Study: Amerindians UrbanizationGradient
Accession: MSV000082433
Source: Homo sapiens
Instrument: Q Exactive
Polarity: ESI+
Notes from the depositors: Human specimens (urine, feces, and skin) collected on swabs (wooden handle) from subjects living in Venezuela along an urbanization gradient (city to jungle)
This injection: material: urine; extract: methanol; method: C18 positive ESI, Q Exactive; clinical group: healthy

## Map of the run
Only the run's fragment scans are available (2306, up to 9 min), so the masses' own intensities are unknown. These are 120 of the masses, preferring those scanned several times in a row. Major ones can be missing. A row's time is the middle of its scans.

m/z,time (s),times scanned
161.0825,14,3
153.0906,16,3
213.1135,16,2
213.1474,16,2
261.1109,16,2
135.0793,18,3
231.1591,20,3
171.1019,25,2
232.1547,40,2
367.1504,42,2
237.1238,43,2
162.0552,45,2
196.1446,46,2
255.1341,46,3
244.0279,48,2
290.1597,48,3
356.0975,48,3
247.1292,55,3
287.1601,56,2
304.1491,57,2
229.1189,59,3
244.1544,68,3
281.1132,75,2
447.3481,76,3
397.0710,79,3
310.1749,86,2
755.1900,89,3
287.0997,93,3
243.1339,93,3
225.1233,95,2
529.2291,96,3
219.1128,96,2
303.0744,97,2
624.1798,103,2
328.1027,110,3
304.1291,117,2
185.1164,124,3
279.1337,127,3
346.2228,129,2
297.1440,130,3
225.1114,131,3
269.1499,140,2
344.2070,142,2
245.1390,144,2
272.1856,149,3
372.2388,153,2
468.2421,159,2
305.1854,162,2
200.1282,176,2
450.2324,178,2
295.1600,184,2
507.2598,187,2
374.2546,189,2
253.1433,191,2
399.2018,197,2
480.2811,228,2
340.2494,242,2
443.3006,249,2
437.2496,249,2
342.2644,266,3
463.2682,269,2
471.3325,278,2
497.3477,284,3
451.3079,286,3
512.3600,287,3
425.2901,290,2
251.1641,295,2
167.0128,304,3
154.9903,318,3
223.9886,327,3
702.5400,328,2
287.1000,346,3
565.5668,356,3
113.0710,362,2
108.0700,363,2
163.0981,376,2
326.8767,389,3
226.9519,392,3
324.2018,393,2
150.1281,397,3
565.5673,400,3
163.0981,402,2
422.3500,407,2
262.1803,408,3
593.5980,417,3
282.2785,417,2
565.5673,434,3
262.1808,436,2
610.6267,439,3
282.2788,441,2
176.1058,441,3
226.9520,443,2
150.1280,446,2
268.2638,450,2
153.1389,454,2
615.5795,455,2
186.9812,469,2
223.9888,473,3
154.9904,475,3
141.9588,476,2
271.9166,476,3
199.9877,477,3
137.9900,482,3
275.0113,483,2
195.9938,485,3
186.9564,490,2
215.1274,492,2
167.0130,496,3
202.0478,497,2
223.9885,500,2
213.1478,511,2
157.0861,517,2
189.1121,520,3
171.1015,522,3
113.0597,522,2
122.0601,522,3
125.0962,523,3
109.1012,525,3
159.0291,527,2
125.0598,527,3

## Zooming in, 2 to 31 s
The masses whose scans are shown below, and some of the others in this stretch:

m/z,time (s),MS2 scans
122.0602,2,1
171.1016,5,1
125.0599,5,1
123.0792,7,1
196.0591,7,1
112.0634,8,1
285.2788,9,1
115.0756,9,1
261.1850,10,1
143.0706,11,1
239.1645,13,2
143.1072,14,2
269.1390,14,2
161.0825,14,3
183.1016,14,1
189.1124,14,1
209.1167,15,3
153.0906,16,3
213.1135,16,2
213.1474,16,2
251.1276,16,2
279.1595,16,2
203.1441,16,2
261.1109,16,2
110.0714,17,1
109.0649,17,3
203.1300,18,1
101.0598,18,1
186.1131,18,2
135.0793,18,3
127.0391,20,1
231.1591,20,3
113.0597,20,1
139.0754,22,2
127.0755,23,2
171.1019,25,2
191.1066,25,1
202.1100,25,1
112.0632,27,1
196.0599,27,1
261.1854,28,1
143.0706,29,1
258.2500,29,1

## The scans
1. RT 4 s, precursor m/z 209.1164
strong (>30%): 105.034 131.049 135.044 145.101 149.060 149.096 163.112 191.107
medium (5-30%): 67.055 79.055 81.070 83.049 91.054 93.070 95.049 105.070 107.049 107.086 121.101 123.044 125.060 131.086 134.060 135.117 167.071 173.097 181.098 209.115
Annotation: Losses from the precursor: H2O to 191.107, CH2O2 to 163.112, C2H4O2 to 149.096, CH2O2 + H2O to 145.101. Low-mass fragments fit 163.112 C11H15O+, 149.096 C10H13O+, 145.101 C11H13+, 123.044 C7H7O2+, 121.101 C9H13+.

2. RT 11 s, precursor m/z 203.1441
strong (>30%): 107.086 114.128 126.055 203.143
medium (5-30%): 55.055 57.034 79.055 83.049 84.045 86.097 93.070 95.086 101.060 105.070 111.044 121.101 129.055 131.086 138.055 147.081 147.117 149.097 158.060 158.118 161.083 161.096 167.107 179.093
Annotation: Losses from the precursor: C3H6 to 161.096, C4H8 to 147.081. Low-mass fragments fit 149.097 C10H13O+, 131.086 C10H11+, 121.101 C9H13+, 107.086 C8H11+, 93.070 C7H9+.

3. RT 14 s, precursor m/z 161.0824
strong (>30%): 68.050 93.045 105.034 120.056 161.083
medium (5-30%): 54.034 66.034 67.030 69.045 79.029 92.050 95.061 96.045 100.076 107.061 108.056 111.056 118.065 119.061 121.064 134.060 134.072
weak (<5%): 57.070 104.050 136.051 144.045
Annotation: Fragments: 134.072 C7H8N3+, 120.056 C6H6N3+, 119.061 C7H7N2+, 95.061 C5H7N2+, 93.045 C5H5N2+, 68.050 C4H6N+. Ion formula probably C8H9N4+.

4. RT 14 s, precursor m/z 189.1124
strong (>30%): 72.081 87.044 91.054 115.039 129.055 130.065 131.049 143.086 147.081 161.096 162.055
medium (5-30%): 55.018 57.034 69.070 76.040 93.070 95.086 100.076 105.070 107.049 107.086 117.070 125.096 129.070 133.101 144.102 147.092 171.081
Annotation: Ion C9H17O4+, likely [M+H]+ of C9H16O4; structure open.

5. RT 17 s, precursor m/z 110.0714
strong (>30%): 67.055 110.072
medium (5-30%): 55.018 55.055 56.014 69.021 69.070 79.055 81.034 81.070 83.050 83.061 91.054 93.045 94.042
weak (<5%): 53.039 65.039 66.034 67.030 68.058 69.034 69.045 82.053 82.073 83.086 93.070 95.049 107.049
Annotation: Ion C5H8N3+, likely [M+H]+ of C5H7N3; structure open.

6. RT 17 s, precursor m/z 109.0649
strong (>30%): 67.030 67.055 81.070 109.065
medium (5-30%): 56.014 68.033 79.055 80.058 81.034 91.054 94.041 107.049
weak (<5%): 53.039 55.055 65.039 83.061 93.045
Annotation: Peaks explained: 81.070 C6H9+, 67.055 C5H7+. Ion C7H9O+, likely [M+H]+ of C7H8O; structure open.
Ranked candidates for C7H8O [M+H]+: Benzyl alcohol, OCc1ccccc1 0.06; p-cresol, Cc1ccc(O)cc1 0.04; O-Cresol, Cc1ccccc1O 0.04; not listed 0.86

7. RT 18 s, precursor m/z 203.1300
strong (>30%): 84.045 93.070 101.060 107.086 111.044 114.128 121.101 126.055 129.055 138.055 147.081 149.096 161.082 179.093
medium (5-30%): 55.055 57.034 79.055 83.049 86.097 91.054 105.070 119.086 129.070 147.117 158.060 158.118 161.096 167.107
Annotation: Losses from the precursor: C3H6 to 161.082. Low-mass fragments fit 149.096 C10H13O+, 147.117 C11H15+, 129.055 C6H9O3+, 114.128 C7H16N+, 57.034 C3H5O+.

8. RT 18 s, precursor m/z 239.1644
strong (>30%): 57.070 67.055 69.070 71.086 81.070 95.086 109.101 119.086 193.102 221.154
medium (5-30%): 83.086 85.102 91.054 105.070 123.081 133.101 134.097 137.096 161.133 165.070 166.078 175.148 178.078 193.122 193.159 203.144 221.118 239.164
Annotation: Ion formula C14H23O3+; adduct and structure open.

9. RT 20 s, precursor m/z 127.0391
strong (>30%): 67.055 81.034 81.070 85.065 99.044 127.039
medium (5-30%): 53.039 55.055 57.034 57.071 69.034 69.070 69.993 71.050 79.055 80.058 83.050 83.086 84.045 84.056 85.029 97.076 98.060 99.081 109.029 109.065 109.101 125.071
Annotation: Ion formula C6H7O3+; adduct and structure open.

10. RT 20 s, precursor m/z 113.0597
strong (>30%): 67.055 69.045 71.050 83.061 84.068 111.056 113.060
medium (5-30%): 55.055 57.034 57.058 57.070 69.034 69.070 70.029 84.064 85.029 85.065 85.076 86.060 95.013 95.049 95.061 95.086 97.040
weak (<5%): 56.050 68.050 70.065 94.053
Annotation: Ion C6H9O2+, likely [M+H]+ of C6H8O2; structure open.

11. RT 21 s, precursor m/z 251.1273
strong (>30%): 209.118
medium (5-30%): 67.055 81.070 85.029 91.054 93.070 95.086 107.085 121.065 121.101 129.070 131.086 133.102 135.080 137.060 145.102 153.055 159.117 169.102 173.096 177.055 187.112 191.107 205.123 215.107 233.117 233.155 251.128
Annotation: Likely magnesium adduct ion: MgC14H17N3+.

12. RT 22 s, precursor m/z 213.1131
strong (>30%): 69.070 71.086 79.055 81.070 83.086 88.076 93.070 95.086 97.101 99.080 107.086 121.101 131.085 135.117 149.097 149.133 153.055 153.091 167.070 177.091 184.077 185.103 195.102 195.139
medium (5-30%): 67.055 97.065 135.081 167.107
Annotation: Losses from the precursor: H2O to 195.102, 2 H2O to 177.091, CH2O2 + H2O to 149.097, C5H8O4 to 81.070. Low-mass fragments fit 153.055 C8H9O3+, 135.117 C10H15+, 107.086 C8H11+, 95.086 C7H11+, 93.070 C7H9+.

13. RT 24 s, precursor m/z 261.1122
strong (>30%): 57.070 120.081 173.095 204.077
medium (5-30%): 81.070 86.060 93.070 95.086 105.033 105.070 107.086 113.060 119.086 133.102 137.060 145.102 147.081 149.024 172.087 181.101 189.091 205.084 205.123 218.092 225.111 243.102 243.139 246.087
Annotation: Losses from the precursor: H2O to 243.102. Low-mass fragments fit 133.102 C10H13+, 120.081 C8H10N+, 105.070 C8H9+, 81.070 C6H9+, 57.070 C4H9+. Often a marker: 120.081 (phenylalanine immonium); isomers are possible.

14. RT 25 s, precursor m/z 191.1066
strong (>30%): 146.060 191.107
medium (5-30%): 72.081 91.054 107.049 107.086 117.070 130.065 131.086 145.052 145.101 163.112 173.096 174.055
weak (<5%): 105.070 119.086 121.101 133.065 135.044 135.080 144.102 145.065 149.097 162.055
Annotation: Fragments: 173.096 C12H13O+, 163.112 C11H15O+, 145.101 C11H13+, 131.086 C10H11+, 107.049 C7H7O+, 91.054 C7H7+. Ion formula C12H15O2+; adduct and structure open.

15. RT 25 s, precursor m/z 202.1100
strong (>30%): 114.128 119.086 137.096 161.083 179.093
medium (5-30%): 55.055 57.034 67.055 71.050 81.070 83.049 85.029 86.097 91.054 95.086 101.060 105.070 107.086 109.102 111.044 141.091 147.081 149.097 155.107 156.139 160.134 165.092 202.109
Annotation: Ion formula probably C10H12N5+. A better scan would help confirm this. Some main peaks are unassigned, so the spectrum may be mixed.

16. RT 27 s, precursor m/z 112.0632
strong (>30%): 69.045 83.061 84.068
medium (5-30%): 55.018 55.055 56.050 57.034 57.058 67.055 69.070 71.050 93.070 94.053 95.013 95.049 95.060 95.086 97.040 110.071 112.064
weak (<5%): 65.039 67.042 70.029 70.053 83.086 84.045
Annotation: Losses from the precursor: CO to 84.068. Low-mass fragments fit 83.061 C4H7N2+, 71.050 C4H7O+, 69.045 C3H5N2+, 67.055 C5H7+, 55.055 C4H7+.

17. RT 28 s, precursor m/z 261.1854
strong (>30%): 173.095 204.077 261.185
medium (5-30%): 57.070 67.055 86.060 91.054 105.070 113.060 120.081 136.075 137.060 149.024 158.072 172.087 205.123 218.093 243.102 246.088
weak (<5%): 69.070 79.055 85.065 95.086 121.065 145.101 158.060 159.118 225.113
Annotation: Losses from the precursor: C4H8 to 205.123. Low-mass fragments fit 105.070 C8H9+, 91.054 C7H7+, 85.065 C5H9O+, 67.055 C5H7+, 57.070 C4H9+.

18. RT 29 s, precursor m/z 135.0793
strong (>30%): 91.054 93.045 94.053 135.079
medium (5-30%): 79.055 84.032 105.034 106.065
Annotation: Low-mass fragments fit 106.065 C7H8N+, 93.045 C5H5N2+, 91.054 C7H7+, 79.055 C6H7+. Often a marker: 91.054 (benzyl or tropylium); isomers are possible.

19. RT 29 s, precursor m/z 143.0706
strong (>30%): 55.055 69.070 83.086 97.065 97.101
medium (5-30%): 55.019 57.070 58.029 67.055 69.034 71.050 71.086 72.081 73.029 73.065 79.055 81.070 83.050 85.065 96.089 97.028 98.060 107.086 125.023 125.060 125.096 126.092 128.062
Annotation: Ion C7H11O3+, likely [M+H]+ of C7H10O3; structure open.

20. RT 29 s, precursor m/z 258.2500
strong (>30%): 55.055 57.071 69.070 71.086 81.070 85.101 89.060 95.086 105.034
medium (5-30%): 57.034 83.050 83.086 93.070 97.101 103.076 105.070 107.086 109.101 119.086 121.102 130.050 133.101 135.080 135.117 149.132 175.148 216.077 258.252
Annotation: Low-mass fragments fit 57.071 C4H9+, 57.034 C3H5O+, 55.055 C4H7+.

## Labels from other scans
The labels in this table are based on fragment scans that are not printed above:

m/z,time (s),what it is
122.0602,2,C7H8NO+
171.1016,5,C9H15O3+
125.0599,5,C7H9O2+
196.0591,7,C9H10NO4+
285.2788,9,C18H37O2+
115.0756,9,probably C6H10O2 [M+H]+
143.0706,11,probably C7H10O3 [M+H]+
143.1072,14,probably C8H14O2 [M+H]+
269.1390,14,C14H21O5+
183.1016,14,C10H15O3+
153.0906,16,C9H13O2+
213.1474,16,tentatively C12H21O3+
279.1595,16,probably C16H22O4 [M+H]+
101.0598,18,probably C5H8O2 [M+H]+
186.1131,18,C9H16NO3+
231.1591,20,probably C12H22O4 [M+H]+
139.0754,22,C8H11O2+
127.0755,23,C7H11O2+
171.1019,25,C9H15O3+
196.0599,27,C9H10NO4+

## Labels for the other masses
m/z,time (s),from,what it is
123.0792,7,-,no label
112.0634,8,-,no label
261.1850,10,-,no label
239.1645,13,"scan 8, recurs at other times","C14H23O3+ (perhaps background, or a peak's tail)"
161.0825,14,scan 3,tentatively C8H9N4+
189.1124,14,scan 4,probably C9H16O4 [M+H]+
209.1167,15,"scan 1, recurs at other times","no label (perhaps background, or a peak's tail)"
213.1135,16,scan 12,no label
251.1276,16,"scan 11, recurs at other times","probably a magnesium adduct ion (perhaps background, or a peak's tail)"
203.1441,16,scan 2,no label
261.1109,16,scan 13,no label
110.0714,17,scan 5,probably C5H7N3 [M+H]+
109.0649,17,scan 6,probably C7H8O [M+H]+
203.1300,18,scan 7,no label
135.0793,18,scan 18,no label
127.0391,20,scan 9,probably C6H7O3+
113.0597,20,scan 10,probably C6H8O2 [M+H]+
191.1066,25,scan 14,probably C12H15O2+
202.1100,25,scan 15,tentatively C10H12N5+ (the spectrum may be mixed)
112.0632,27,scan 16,no label
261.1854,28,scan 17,no label
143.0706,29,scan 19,probably C7H10O3 [M+H]+
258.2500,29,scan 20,no label